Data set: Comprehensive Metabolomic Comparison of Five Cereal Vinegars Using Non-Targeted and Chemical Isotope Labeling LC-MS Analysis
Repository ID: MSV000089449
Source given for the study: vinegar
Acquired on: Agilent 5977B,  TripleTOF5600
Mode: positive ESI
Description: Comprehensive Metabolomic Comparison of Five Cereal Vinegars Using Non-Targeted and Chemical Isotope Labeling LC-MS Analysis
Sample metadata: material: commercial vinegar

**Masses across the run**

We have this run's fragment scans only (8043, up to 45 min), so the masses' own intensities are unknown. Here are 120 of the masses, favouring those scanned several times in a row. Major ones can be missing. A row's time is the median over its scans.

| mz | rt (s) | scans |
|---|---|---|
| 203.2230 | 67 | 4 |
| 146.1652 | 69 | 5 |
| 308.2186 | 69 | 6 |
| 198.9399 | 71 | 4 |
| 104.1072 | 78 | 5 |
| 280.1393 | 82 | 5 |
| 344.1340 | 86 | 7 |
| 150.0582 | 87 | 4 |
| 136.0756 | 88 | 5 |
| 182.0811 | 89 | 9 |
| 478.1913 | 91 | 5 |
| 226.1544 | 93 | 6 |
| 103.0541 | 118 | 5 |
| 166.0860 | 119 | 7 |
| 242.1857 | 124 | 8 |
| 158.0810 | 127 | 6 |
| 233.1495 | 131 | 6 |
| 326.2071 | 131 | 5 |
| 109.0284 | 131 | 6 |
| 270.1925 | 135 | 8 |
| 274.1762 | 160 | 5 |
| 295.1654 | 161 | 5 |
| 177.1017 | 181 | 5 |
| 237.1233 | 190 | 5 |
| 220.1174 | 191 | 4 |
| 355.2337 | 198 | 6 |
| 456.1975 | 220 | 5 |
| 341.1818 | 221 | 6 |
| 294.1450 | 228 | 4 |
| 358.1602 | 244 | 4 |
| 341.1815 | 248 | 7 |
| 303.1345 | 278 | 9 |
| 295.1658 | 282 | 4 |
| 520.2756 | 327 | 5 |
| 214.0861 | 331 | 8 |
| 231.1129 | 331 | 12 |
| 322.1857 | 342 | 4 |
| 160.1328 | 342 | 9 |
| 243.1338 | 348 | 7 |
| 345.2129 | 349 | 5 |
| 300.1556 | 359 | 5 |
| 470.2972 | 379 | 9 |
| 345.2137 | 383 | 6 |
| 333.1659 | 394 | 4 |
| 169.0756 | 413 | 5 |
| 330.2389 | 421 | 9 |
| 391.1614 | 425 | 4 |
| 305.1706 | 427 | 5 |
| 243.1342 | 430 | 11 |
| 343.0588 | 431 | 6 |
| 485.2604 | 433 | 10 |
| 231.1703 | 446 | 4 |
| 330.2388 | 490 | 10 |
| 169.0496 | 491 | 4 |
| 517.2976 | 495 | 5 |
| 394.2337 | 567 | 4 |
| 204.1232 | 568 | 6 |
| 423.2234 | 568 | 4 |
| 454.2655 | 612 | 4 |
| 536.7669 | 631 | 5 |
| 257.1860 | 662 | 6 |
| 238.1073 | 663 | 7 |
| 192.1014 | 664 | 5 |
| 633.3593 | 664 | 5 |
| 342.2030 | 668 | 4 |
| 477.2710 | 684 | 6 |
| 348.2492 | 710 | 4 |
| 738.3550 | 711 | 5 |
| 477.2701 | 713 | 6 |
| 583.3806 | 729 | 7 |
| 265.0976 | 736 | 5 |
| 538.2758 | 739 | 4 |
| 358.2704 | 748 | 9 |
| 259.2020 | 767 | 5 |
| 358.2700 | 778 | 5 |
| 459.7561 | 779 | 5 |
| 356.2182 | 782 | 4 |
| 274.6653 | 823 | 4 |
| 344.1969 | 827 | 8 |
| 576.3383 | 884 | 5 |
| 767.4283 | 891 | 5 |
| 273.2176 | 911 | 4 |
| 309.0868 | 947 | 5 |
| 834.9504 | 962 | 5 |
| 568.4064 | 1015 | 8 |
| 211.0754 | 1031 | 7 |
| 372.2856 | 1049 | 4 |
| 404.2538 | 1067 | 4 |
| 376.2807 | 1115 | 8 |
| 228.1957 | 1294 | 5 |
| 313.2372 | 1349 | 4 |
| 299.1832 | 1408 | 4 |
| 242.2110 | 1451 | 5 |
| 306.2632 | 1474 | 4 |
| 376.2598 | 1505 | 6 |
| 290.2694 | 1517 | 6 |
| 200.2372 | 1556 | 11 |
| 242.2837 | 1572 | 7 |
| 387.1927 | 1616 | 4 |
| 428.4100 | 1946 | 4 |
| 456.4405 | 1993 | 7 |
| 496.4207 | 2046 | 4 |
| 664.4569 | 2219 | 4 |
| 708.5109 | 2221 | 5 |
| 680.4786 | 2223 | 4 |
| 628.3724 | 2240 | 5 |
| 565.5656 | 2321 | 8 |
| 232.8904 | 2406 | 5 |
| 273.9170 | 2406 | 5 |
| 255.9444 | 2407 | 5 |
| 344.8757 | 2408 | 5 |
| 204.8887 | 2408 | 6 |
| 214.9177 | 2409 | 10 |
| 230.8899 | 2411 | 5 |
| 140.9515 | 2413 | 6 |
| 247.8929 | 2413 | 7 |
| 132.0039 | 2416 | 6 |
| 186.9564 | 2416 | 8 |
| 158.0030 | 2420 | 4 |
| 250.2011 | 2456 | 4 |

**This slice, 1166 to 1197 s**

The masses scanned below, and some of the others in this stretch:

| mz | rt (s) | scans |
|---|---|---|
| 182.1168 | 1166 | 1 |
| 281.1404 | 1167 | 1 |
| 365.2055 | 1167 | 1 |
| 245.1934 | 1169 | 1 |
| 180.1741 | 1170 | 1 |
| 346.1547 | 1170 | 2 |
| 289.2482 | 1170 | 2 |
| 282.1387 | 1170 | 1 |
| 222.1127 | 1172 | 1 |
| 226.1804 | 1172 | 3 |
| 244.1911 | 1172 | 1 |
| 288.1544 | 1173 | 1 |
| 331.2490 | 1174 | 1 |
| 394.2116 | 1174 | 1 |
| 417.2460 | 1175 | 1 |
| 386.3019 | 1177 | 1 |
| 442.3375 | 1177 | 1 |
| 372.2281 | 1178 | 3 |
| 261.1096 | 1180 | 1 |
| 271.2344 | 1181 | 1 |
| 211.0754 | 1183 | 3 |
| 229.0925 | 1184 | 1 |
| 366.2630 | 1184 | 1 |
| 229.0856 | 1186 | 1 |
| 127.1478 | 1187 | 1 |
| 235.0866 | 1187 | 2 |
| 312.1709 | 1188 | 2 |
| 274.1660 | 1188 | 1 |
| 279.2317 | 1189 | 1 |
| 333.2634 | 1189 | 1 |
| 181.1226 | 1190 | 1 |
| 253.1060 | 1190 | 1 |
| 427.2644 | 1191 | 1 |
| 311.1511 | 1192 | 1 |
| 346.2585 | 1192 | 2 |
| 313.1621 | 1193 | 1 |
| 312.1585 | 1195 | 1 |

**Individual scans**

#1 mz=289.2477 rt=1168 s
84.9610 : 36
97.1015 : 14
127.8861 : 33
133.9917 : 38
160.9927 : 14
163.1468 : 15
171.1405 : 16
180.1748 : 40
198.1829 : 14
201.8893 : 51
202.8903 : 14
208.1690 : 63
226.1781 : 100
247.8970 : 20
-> Small ions: 97.1015 C7H13+.

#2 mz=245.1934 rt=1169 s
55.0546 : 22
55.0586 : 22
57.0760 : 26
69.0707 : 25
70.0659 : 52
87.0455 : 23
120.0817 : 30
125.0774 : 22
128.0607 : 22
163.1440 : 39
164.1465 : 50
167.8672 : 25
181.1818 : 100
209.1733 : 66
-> Ion formula probably C13H26NO3+. What was isolated is the M+1 isotope of that ion.

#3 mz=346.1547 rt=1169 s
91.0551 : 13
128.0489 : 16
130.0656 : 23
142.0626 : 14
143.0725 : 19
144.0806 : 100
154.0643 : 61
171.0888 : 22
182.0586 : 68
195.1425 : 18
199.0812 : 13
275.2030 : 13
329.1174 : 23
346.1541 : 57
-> Likely formula C21H19N3O2 ([M+H]+, ion C21H20N3O2+).

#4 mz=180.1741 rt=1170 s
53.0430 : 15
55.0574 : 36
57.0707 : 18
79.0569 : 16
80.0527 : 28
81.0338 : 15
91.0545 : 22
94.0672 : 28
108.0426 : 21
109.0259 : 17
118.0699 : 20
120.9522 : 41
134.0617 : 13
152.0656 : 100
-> Ion formula probably C12H22N+. Some main peaks are unassigned, so the spectrum may be mixed.

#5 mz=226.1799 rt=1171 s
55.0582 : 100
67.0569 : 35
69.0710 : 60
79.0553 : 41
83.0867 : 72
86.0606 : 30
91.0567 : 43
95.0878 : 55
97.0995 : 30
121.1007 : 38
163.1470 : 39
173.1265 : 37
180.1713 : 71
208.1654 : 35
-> Ion formula C13H24NO2+; adduct and structure open. This scan alone may not settle the call. Some main peaks are unassigned, so the spectrum may be mixed.

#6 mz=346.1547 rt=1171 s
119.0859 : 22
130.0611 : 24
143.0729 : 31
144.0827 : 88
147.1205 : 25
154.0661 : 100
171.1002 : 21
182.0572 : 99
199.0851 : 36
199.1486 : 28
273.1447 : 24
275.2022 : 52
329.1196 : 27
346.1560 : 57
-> Likely formula C21H19N3O2 ([M+H]+, ion C21H20N3O2+).

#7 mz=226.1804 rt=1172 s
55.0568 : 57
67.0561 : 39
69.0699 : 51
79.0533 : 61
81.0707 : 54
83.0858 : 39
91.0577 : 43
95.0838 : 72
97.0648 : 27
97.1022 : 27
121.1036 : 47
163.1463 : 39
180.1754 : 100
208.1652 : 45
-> Ion formula C13H24NO2+; adduct and structure open. This scan alone may not settle the call. Some main peaks are unassigned, so the spectrum may be mixed.

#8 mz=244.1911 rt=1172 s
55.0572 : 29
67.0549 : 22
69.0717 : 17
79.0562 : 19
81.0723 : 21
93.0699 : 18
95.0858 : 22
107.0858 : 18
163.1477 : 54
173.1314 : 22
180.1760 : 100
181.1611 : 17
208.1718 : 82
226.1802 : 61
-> Ion formula C13H26NO3+; adduct and structure open. This scan alone may not settle the call.

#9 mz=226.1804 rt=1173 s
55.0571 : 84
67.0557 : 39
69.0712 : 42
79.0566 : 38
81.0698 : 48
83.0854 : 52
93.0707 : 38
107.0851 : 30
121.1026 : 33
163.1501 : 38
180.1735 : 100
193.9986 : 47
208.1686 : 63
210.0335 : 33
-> Ion formula C13H24NO2+; adduct and structure open. This scan alone may not settle the call.

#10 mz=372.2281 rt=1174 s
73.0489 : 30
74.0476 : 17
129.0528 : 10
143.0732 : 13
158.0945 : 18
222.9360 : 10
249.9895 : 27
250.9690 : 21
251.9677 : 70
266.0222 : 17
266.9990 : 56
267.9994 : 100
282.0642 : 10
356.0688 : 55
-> Ion formula probably C21H30N3O3+. Some main peaks are unassigned, so the spectrum may be mixed.

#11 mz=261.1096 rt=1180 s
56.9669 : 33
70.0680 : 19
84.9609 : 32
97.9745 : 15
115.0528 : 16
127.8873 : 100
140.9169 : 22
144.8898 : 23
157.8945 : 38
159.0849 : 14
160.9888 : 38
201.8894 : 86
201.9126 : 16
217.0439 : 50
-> Ion formula probably C13H18NaO4+. Another ion of the same compound would help confirm this. Some main peaks are unassigned, so the spectrum may be mixed.

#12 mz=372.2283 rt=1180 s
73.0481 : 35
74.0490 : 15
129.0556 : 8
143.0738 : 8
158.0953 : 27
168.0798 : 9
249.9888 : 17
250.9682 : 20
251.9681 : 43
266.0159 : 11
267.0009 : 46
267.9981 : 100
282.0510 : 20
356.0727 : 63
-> Ion formula probably C21H30N3O3+. Some main peaks are unassigned, so the spectrum may be mixed.

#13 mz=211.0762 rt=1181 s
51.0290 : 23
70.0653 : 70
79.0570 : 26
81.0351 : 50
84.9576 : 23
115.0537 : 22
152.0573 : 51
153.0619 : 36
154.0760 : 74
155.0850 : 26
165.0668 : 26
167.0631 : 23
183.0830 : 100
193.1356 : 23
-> Precursor loses CO to 183.0830. Small ions: 155.0850 C12H11+, 115.0537 C9H7+, 70.0653 C4H8N+.

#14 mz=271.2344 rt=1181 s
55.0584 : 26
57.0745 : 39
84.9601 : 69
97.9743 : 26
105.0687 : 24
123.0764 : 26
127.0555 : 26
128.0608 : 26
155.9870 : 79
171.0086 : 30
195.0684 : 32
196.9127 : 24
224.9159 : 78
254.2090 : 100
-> Precursor loses NH3 to 254.2090.

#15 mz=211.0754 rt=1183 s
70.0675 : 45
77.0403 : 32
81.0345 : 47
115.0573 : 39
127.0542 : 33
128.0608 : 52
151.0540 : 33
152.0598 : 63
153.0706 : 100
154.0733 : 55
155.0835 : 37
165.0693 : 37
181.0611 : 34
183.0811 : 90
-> Ion formula C14H11O2+; adduct and structure open. Another ion of the same compound would help confirm this.

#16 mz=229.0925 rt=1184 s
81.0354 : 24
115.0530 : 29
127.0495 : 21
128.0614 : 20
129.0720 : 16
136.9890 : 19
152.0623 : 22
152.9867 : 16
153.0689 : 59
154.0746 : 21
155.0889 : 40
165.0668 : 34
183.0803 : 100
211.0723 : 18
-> No confident match or formula.

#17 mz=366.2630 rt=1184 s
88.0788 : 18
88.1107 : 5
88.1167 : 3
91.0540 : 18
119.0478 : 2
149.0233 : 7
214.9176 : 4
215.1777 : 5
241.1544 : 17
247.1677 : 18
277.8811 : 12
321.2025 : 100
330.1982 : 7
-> Ion formula probably C21H36NO4+. The call may need more than this one scan. Some main peaks are unassigned, so the spectrum may be mixed.

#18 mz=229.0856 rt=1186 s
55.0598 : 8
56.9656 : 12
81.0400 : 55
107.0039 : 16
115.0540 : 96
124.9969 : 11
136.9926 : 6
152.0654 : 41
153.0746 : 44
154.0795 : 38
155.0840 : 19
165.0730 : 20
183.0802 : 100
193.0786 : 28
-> Likely formula C14H12O3 ([M+H]+, ion C14H13O3+). Some main peaks are unassigned, so the spectrum may be mixed.

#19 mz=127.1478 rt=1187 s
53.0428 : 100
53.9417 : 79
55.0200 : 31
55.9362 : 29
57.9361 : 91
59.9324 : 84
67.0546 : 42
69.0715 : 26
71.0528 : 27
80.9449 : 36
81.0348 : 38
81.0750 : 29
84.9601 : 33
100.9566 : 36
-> No confident match or formula.

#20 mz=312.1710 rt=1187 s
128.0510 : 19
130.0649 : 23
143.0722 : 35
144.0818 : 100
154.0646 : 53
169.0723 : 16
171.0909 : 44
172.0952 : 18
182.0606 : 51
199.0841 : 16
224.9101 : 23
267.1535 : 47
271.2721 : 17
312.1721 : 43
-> Ion formula probably C18H22N3O2+.
Peak formulas, by exact mass: 130.0649 C9H8N+; 143.0722 C10H9N+•; 144.0818 C10H10N+; 154.0646 C11H8N+; 182.0606 C12H8NO+; 312.1721 C18H22N3O2+ precursor

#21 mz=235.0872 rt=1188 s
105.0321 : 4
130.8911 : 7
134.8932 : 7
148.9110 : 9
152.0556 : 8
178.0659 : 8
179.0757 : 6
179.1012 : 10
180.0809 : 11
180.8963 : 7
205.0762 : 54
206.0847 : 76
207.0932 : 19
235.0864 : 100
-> Ion formula probably C15H11N2O+. The call may need more than this one scan.
Peak formulas, by exact mass: 178.0659 C13H8N+; 180.0809 C13H10N+; 205.0762 C14H9N2+; 206.0847 C14H10N2+•; 235.0864 C15H11N2O+ precursor

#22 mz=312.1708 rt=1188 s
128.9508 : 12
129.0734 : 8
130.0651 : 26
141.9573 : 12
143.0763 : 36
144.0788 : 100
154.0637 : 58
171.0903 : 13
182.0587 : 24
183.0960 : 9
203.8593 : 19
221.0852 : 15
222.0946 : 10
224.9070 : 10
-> Ion formula probably C18H22N3O2+. This scan alone may not settle the call. Some main peaks are unassigned, so the spectrum may be mixed.

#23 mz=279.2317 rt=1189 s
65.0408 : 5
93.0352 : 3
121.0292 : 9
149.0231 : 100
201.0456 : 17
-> Ion formula C18H31O2+; adduct and structure open. This scan alone may not settle the call. Some main peaks are unassigned, so the spectrum may be mixed.

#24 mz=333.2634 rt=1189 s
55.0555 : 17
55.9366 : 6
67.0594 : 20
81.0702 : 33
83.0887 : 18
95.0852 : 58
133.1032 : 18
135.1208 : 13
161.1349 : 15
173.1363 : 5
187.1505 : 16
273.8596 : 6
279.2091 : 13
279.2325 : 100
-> Likely formula C18H36O5 ([M+H]+, ion C18H37O5+).
Peak formulas, by exact mass: 81.0702 C6H9+; 95.0852 C7H11+; 279.2325 C18H31O2+
Chance of each structure for C18H36O5 [M+H]+: Isophloionolic acid, O=C(O)CCCCCCCC(O)C(O)CCCCCCCCO (0.15); 9,10,12-trihydroxyoctadecanoic acid, CCCCCCC(O)CC(O)C(O)CCCCCCCC(=O)O (0.06); 7,10,12-trihydroxyoctadecanoic acid, CCCCCCC(O)CC(O)CCC(O)CCCCCC(=O)O (0.06); 5,8,12-trihydroxyoctadecanoic acid, CCCCCCC(O)CCCC(O)CCC(O)CCCC(=O)O (0.05); 10,13,16-trihydroxyoctadecanoic acid, CCC(O)CCC(O)CCC(O)CCCCCCCCC(=O)O (0.04); none of these (0.64)

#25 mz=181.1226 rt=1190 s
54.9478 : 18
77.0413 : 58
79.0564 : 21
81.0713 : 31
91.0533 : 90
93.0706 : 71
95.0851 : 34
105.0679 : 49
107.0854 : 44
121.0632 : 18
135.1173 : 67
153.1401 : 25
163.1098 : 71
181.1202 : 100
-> Precursor loses CH2O2 to 135.1173. Small ions: 135.1173 C10H15+, 107.0854 C8H11+, 95.0851 C7H11+, 93.0706 C7H9+.

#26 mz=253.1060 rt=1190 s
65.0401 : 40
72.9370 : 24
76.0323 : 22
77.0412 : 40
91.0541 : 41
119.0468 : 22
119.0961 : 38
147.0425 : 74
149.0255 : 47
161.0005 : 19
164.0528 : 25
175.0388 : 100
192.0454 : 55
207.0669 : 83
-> Ion formula probably C13H17O5+. Some main peaks are unassigned, so the spectrum may be mixed.

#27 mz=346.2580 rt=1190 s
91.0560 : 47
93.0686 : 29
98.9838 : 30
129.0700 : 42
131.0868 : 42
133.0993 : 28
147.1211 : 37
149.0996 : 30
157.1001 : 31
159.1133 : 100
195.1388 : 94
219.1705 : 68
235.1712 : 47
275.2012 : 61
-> Ion formula probably C18H36NO5+. Another ion of the same compound would help confirm this. Some main peaks are unassigned, so the spectrum may be mixed.

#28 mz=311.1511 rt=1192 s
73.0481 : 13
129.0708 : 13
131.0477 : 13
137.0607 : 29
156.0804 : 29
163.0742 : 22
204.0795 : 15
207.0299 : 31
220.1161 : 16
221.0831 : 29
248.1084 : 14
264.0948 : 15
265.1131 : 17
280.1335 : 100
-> Small ions: 156.0804 C11H10N+, 137.0607 C8H9O2+, 129.0708 C10H9+.

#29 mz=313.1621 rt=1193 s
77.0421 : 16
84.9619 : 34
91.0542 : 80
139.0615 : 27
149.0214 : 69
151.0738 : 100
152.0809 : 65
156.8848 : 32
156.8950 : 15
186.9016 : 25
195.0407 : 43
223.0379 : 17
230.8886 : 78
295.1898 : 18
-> Ion formula probably C19H22NO3+. What was isolated is the M+1 isotope of that ion.

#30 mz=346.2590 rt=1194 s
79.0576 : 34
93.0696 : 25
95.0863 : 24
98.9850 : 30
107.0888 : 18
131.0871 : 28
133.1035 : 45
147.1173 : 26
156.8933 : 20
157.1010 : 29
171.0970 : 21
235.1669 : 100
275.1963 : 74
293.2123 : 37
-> Ion formula probably C18H36NO5+. The call may need more than this one scan. Some main peaks are unassigned, so the spectrum may be mixed.

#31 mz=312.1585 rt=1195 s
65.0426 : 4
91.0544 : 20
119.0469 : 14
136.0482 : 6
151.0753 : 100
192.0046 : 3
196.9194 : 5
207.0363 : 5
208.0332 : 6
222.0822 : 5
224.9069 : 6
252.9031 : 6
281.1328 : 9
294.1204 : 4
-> Ion formula C19H22NO3+; adduct and structure open.
Peak formulas, by exact mass: 91.0544 C7H7+; 151.0753 C9H11O2+

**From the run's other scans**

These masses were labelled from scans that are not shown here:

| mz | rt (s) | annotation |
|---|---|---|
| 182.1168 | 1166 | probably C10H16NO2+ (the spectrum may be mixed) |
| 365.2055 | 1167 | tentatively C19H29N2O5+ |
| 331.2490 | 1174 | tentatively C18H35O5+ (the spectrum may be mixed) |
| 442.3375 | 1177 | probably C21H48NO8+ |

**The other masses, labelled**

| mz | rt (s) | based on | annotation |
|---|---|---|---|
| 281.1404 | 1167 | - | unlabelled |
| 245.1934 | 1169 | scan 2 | perhaps an isotope peak of C13H26NO3+ |
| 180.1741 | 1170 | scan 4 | tentatively C12H22N+ (the spectrum may be mixed) |
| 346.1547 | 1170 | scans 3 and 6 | probably C21H19N3O2 [M+H]+ |
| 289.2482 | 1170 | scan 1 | unlabelled |
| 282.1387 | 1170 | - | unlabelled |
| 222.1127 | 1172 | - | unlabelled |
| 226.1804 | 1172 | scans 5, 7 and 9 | probably C13H24NO2+ (the spectrum may be mixed) |
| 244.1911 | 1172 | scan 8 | probably C13H26NO3+ |
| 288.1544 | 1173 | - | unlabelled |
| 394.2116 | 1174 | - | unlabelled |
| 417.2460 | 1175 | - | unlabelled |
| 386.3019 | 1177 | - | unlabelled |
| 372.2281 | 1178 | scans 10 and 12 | tentatively C21H30N3O3+ (the spectrum may be mixed) |
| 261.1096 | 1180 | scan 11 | tentatively C13H18NaO4+ (the spectrum may be mixed) |
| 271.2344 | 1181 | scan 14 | unlabelled |
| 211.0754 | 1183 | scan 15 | probably C14H11O2+ |
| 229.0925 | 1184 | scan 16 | unlabelled |
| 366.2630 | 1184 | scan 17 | tentatively C21H36NO4+ (the spectrum may be mixed) |
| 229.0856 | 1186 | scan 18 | probably C14H12O3 [M+H]+ (the spectrum may be mixed) |
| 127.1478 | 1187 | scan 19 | unlabelled |
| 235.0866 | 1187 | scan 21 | tentatively C15H11N2O+ |
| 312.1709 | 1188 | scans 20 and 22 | tentatively C18H22N3O2+ |
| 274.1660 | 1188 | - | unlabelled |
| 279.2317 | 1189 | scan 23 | probably C18H31O2+ (the spectrum may be mixed) |
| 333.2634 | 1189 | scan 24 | probably C18H36O5 [M+H]+ |
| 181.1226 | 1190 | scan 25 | unlabelled |
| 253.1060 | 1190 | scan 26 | tentatively C13H17O5+ (the spectrum may be mixed) |
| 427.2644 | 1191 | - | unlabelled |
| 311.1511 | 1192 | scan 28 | unlabelled |
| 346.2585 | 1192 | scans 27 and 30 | tentatively C18H36NO5+ (the spectrum may be mixed) |
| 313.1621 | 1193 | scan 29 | perhaps an isotope peak of C19H22NO3+ |
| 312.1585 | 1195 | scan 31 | C19H22NO3+ |